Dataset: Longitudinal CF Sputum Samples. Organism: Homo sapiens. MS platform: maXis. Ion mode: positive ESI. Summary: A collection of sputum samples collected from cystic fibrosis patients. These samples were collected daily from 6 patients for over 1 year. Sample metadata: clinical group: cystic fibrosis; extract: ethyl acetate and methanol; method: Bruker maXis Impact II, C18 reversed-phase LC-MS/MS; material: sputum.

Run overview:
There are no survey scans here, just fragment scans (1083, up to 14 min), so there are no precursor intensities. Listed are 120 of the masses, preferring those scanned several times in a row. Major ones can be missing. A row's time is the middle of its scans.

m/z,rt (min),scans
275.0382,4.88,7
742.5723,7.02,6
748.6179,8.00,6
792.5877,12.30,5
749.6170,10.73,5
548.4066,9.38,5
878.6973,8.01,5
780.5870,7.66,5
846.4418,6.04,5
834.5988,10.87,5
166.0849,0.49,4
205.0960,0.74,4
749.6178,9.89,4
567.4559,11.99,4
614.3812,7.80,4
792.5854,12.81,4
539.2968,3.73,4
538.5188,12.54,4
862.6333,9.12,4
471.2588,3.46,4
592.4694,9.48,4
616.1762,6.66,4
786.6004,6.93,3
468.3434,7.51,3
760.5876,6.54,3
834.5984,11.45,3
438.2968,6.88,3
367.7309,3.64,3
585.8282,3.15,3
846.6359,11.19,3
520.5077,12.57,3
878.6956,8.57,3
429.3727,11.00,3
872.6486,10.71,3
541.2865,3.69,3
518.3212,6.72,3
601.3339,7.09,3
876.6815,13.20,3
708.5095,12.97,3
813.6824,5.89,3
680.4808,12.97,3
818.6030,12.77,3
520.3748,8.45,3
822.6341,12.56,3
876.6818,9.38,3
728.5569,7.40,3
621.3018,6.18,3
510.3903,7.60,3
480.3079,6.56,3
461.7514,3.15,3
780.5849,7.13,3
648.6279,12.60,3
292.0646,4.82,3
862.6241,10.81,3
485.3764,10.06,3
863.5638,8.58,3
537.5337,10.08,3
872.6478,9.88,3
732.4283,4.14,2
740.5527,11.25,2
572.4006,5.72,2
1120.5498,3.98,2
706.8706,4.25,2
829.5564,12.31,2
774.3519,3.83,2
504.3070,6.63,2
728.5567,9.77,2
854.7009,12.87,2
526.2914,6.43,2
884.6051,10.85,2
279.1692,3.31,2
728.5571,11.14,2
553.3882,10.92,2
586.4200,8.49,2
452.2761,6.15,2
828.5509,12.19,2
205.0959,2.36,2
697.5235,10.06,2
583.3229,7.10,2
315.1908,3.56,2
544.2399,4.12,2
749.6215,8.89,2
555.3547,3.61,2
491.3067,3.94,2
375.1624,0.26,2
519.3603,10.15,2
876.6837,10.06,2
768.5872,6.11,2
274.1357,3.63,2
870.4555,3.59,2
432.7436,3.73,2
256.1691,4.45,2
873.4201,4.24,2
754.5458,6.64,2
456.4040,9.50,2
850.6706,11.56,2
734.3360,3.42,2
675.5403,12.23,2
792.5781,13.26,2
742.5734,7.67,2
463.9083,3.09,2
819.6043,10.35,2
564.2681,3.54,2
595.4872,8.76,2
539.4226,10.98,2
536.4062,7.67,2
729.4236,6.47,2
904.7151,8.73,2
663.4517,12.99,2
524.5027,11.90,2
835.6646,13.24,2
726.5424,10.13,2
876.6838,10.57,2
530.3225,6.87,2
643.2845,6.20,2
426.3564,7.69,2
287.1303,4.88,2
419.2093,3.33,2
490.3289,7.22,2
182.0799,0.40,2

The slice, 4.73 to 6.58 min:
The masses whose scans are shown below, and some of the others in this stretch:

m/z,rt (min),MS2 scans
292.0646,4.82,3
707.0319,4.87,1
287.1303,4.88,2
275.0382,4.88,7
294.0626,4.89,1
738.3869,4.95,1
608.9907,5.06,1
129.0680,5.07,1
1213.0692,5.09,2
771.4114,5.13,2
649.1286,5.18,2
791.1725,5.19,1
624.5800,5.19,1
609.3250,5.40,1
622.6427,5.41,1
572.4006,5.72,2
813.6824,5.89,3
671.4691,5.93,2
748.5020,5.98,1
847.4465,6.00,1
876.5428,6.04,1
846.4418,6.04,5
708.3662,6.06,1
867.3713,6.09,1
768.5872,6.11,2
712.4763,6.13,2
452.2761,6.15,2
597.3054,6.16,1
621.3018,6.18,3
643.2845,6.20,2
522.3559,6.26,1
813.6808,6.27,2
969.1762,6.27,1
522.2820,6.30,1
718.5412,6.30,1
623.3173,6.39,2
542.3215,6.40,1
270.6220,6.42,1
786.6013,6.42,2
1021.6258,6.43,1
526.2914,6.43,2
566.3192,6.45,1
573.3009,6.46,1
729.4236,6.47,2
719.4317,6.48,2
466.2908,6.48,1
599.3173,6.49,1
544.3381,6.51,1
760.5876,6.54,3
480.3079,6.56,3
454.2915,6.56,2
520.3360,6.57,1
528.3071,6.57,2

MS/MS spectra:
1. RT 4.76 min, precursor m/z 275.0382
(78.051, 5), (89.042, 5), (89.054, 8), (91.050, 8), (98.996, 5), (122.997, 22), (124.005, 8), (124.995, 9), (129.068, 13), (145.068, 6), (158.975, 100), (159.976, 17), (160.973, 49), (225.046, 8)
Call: Ion formula probably C16H13Cl2+. This scan alone may not settle the call.
Assigned peaks: 158.975 = C7H5Cl2+ | 225.046 = C15H10Cl+

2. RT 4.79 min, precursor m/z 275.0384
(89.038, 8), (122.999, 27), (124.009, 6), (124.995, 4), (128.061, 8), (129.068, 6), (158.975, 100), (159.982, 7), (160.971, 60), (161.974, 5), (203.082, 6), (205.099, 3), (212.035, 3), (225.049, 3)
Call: Ion formula probably C16H13Cl2+.
Assigned peaks: 89.038 = C7H5+ | 122.999 = C7H4Cl+ | 129.068 = C10H9+ | 158.975 = C7H5Cl2+

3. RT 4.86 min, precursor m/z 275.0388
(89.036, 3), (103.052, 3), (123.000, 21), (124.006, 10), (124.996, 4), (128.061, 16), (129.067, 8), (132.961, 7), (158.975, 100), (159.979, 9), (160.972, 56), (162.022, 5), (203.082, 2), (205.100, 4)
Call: Ion formula probably C16H13Cl2+.
Assigned peaks: 123.000 = C7H4Cl+ | 128.061 = C10H8+• | 132.961 = C5H3Cl2+ | 158.975 = C7H5Cl2+ | 205.100 = C16H13+

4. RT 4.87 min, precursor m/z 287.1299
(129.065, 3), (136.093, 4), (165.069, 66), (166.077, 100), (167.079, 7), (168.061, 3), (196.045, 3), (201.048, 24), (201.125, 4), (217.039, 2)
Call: Likely 1-[(4-Chlorophenyl)phenylmethyl]piperazine, Clc1ccc(C(c2ccccc2)N2CCNCC2)cc1 (C17H19ClN2, [M+H]+). Class: Benzene and substituted derivatives.
Assigned peaks: 165.069 = C13H9+ | 166.077 = C13H10+•
Candidates for C17H19ClN2 [M+H]+, with the chance of each: 1-[(4-Chlorophenyl)phenylmethyl]piperazine, Clc1ccc(C(c2ccccc2)N2CCNCC2)cc1: 0.85 | something else: 0.15

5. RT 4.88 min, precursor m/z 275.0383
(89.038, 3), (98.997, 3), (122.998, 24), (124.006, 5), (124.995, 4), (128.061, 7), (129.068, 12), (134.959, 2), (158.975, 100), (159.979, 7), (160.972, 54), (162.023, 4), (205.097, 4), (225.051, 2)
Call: Ion formula probably C16H13Cl2+.
Assigned peaks: 122.998 = C7H4Cl+ | 129.068 = C10H9+ | 158.975 = C7H5Cl2+

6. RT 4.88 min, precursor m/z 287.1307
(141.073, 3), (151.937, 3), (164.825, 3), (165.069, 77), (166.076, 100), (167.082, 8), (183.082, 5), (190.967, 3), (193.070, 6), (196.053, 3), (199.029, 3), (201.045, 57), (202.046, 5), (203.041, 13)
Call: Likely 1-[(4-Chlorophenyl)phenylmethyl]piperazine, Clc1ccc(C(c2ccccc2)N2CCNCC2)cc1 (C17H19ClN2, [M+H]+). Class: Benzene and substituted derivatives.
Assigned peaks: 165.069 = C13H9+ | 166.076 = C13H10+• | 201.045 = C13H10Cl+ (piece *C(c1ccccc1)c1ccc(Cl)cc1)
Candidates for C17H19ClN2 [M+H]+, with the chance of each: 1-[(4-Chlorophenyl)phenylmethyl]piperazine, Clc1ccc(C(c2ccccc2)N2CCNCC2)cc1: 0.85 | something else: 0.15

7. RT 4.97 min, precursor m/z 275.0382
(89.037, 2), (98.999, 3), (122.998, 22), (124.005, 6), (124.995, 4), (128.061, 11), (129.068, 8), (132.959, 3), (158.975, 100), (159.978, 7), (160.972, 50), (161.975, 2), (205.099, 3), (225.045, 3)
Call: Ion formula probably C16H13Cl2+.
Assigned peaks: 122.998 = C7H4Cl+ | 128.061 = C10H8+• | 129.068 = C10H9+ | 158.975 = C7H5Cl2+

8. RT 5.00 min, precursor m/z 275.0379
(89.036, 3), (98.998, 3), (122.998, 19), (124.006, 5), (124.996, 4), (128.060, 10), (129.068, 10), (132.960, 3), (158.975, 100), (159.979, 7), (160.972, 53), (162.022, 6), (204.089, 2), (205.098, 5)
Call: Ion formula probably C16H13Cl2+.
Assigned peaks: 122.998 = C7H4Cl+ | 128.060 = C10H8+• | 158.975 = C7H5Cl2+

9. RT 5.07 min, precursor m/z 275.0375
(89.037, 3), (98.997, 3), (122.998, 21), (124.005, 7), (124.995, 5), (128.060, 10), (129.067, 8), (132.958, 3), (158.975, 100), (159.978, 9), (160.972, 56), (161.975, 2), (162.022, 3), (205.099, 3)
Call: Ion formula probably C16H13Cl2+. This scan alone may not settle the call.
Assigned peaks: 122.998 = C7H4Cl+ | 128.060 = C10H8+• | 158.975 = C7H5Cl2+

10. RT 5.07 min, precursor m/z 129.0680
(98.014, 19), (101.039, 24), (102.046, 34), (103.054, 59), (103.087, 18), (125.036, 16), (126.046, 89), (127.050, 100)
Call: Low-mass fragments fit 103.054 C8H7+.

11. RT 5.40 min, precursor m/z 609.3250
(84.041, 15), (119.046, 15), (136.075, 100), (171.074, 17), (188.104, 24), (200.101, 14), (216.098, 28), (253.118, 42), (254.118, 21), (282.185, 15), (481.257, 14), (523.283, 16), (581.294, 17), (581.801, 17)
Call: Precursor loses C2H4 to 581.294. Low-mass fragments fit 171.074 C7H11N2O3+.

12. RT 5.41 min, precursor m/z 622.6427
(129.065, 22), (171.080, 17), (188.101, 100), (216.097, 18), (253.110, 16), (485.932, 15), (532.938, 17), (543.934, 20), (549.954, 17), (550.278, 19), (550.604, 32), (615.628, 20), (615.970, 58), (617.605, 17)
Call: Low-mass fragments fit 129.065 C5H9N2O2+.

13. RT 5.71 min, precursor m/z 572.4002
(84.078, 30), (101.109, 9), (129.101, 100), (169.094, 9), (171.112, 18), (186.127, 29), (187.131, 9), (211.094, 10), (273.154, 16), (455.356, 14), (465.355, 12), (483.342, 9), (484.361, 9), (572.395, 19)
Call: Ion formula probably C28H54N5O7+.
Assigned peaks: 129.101 = C6H13N2O+ | 171.112 = C8H15N2O2+ | 186.127 = C13H16N+ | 211.094 = C9H13N3O3+• | 273.154 = C11H21N4O4+ | 455.356 = C24H47N4O4+ | 465.355 = C26H47N3O4+• | 483.342 = C26H47N2O6+ | 572.395 = C28H54N5O7+ (precursor)

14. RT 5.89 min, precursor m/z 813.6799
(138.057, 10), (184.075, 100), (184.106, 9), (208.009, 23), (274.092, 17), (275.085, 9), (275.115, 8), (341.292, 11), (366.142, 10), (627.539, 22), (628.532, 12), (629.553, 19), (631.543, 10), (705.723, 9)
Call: Ion formula probably C47H94N2O6P+.

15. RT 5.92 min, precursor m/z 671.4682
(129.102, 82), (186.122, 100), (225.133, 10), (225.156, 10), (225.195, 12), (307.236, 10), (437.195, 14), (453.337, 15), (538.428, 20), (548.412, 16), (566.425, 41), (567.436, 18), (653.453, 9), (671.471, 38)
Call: Ion formula probably C33H63N6O8+.
Assigned peaks: 129.102 = C6H13N2O+ | 186.122 = C8H16N3O2+ | 225.133 = C10H17N4O2+ | 225.195 = C13H25N2O+ | 307.236 = C18H31N2O2+ | 566.425 = C30H56N5O5+ | 653.453 = C33H61N6O7+ | 671.471 = C33H63N6O8+ (precursor)

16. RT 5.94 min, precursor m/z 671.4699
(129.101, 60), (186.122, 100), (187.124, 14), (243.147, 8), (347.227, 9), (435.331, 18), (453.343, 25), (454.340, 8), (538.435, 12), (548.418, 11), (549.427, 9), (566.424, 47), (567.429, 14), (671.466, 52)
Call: Likely formula C33H62N6O8 ([M+H]+, ion C33H63N6O8+).
Assigned peaks: 129.101 = C6H13N2O+ | 186.122 = C8H16N3O2+ | 243.147 = C15H19N2O+ | 347.227 = C15H31N4O5+ | 549.427 = C26H57N6O6+ | 566.424 = C30H56N5O5+ | 671.466 = C33H63N6O8+ (precursor)

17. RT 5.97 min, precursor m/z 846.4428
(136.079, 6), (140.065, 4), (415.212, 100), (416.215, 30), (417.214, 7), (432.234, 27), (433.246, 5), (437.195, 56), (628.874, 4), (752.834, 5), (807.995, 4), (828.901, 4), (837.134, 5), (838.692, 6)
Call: Ion formula probably C48H64NO12+. This ion alone may not settle the call.
Assigned peaks: 415.212 = C27H29NO3+• | 432.234 = C24H34NO6+

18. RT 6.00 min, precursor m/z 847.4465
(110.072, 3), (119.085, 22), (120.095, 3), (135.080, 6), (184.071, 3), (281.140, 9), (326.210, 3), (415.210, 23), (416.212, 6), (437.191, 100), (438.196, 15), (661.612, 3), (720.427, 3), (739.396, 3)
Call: Low-mass fragments fit 135.080 C9H11O+, 119.085 C9H11+.

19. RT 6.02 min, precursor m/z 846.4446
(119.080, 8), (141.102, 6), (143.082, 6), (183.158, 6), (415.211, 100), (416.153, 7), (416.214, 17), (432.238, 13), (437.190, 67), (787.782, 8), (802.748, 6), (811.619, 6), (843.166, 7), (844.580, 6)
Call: Ion formula probably C48H64NO12+. This ion alone may not settle the call.
Assigned peaks: 416.153 = C18H26NO10+ | 432.238 = C24H34NO6+

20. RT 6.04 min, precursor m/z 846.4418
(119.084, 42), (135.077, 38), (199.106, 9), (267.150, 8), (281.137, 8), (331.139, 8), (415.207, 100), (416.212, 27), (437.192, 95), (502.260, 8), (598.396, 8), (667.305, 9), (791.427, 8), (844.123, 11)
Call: Tentatively Austinoneol, C=C1C2(C)CC3=C(C)C4(C=CC(=O)OC4(C)C)CCC3(C)C1(C(=O)OC)C(=O)C2O or a related isomer (C24H30O6, [2M+NH4]+). This ion alone may not settle the call.
Assigned peaks: 119.084 = C9H11+ | 281.137 = C15H21O5+ | 415.207 = C24H31O6+ | 437.192 = C26H29O6+ | 502.260 = C24H40NO10+ | 667.305 = C37H47O11+ | 791.427 = C46H63O11+

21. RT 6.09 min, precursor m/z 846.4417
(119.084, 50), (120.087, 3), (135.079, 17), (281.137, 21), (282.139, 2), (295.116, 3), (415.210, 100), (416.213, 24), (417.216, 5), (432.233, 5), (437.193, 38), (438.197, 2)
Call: Ion formula probably C48H64NO12+. This ion alone may not settle the call.
Assigned peaks: 119.084 = C9H11+ | 135.079 = C9H11O+ | 281.137 = C15H21O5+ | 415.210 = C24H31O6+ | 437.193 = C26H29O6+

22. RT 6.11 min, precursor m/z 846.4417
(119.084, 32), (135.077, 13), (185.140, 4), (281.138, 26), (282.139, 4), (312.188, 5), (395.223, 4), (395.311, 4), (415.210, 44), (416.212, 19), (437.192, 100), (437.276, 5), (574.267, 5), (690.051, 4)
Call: Ion formula probably C48H64NO12+. This ion alone may not settle the call.
Assigned peaks: 119.084 = C9H11+ | 281.138 = C18H19NO2+• | 415.210 = C24H31O6+ | 437.192 = C26H29O6+

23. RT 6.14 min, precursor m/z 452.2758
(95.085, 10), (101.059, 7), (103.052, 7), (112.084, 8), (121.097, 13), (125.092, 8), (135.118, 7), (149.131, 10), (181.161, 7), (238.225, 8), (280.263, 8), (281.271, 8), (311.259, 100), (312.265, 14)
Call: Composition C21H43NO7P+; not identified further.

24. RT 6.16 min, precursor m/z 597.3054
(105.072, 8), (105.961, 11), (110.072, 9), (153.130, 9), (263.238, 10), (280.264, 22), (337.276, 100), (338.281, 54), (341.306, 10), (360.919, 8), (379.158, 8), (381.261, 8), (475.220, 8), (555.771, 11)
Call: Composition C27H50O12P+; not identified further. This scan alone may not settle the call.

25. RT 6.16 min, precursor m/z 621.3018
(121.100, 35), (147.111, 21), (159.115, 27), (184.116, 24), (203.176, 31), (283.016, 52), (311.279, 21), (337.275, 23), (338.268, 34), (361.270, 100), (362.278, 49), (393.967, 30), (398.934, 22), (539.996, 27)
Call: Composition C29H50O12P+; not identified further. This scan alone may not settle the call.

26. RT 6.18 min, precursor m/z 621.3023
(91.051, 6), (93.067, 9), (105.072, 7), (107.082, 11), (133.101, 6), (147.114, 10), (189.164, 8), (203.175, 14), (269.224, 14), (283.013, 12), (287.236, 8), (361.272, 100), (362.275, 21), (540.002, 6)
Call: Ion formula probably C34H46NaO9+.
Assigned peaks: 133.101 = C10H13+ | 269.224 = C20H29+ | 287.236 = C20H31O+ | 361.272 = C23H37O3+

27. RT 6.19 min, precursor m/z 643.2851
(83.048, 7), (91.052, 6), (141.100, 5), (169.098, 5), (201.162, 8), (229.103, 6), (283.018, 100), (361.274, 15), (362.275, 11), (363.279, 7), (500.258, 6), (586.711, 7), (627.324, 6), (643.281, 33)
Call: A weak lead: LPI 20:4, C29H49O12P, [M+Na]+.
Assigned peaks: 83.048 = C5H7O+ | 201.162 = C15H21+ | 229.103 = C9H18NaO5+ | 643.281 = C29H49NaO12P+ (precursor)

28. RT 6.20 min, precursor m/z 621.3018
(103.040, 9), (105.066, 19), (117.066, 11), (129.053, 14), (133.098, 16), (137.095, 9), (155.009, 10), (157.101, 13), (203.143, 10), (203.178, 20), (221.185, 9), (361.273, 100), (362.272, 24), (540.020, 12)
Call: Comes out with scan 27, and together they fit one molecule, C29H49O12P, as [M+Na]+ there and [M+H]+ here. The ion is then C29H50O12P+.

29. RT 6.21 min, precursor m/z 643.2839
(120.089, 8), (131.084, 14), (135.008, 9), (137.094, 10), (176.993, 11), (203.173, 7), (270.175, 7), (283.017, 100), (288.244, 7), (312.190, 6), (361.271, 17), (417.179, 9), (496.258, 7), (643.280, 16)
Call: Probably LPI 20:4, C29H49O12P, as [M+Na]+.
Assigned peaks: 131.084 = C10H11+ | 283.017 = C6H13NaO9P+ | 417.179 = C21H31NaO5P+ | 643.280 = C29H49NaO12P+ (precursor)

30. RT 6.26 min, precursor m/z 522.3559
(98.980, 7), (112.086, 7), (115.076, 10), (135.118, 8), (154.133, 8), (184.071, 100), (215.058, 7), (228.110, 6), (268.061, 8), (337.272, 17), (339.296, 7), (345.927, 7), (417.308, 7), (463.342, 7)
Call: Ion formula probably C26H53NO7P+. This scan alone may not settle the call.
Assigned peaks: 115.076 = C6H11O2+ | 337.272 = C21H37O3+ | 417.308 = C23H46O4P+

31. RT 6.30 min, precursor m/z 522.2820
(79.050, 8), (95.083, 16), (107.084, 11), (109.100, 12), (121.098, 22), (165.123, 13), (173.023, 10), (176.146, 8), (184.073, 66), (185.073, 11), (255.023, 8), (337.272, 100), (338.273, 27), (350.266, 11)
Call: Probably LPS 18:2, C24H44NO9P, as [M+H]+. This scan alone may not settle the call.
Assigned peaks: 109.100 = C8H13+ | 173.023 = C6H8NO3P+• | 337.272 = C21H37O3+ | 350.266 = C21H36NO3+

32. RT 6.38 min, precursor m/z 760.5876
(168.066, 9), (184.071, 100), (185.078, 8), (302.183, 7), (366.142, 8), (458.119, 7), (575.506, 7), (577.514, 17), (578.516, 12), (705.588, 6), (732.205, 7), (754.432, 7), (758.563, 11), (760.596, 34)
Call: A weak lead: PC 34:1, C42H82NO8P, [M+H]+. This scan alone may not settle the call.
Assigned peaks: 577.514 = C37H69O4+

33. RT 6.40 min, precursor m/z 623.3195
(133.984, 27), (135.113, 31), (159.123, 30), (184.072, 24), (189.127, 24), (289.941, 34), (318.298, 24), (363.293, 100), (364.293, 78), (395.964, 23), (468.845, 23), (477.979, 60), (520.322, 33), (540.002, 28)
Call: Ion formula probably C29H52O12P+. This scan alone may not settle the call.

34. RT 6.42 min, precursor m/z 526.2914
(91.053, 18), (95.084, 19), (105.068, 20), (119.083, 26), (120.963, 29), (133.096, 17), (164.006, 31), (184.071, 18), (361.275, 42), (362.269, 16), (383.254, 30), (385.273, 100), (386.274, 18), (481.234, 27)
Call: Ion formula probably C27H45NO7P+. Class: Glycerophospholipids.
Assigned peaks: 91.053 = C7H7+ | 95.084 = C7H11+ | 361.275 = C26H35N+• | 385.273 = C25H37O3+

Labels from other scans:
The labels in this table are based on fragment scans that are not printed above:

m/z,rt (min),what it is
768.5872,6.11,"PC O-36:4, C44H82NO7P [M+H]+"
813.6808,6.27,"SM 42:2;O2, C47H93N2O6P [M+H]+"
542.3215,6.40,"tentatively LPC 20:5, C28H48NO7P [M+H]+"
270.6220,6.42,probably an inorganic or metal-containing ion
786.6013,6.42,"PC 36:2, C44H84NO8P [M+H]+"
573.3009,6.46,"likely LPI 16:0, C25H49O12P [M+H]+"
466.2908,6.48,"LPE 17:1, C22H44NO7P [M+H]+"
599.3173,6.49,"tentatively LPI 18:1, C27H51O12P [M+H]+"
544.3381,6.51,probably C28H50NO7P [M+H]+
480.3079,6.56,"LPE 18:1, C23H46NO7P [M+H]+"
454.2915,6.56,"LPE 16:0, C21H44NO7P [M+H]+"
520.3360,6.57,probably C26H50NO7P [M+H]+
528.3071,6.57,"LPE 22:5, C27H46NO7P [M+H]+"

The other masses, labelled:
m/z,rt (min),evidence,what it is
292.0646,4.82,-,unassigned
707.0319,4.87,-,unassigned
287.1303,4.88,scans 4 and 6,"likely 1-[(4-Chlorophenyl)phenylmethyl]piperazine, C17H19ClN2 [M+H]+"
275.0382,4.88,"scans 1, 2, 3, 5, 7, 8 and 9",tentatively C16H13Cl2+
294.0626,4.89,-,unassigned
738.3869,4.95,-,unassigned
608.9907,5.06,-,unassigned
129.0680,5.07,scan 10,unassigned
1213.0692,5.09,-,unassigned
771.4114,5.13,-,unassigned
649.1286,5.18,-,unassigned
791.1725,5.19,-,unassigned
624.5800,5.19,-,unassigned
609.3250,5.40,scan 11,unassigned
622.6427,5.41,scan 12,unassigned
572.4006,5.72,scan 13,tentatively C28H54N5O7+
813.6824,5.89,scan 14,tentatively C47H94N2O6P+
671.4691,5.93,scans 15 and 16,probably C33H62N6O8 [M+H]+
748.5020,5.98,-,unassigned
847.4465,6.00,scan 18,unassigned
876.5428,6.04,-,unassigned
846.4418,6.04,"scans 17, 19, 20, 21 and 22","tentatively Austinoneol or an isomer, C24H30O6 [2M+NH4]+"
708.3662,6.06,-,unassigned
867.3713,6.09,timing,probably [2M+K]+ of the molecule that gives 846.4418 (tentatively Austinoneol or an isomer)
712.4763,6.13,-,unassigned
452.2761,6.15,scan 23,probably C21H43NO7P+
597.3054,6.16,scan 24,probably C27H50O12P+
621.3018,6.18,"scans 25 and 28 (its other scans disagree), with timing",probably [M+H]+ of the molecule that gives 643.2845 (likely LPI 20:4)
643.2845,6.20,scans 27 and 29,"likely LPI 20:4, C29H49O12P [M+Na]+"
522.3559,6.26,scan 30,tentatively C26H53NO7P+
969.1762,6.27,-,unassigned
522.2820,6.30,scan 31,"likely LPS 18:2, C24H44NO9P [M+H]+"
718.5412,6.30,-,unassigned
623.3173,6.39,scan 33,tentatively C29H52O12P+
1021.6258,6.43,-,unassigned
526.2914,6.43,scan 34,tentatively C27H45NO7P+
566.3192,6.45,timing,probably [M+Na]+ of the molecule that gives 544.3381 (C28H50NO7P)
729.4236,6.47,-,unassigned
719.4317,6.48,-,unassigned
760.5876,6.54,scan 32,"tentatively PC 34:1, C42H82NO8P [M+H]+"

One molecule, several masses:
- At 6.04 min, 2 masses probably come from one molecule, tentatively Austinoneol or an isomer (C24H30O6): 846.4418 [2M+NH4]+ and 867.3713 [2M+K]+.
- At 6.20 min, 2 masses probably come from one molecule, likely LPI 20:4 (C29H49O12P): 643.2845 [M+Na]+ and 621.3018 [M+H]+.
- At 6.51 min, 2 masses probably come from one molecule, C28H50NO7P: 544.3381 [M+H]+ and 566.3192 [M+Na]+.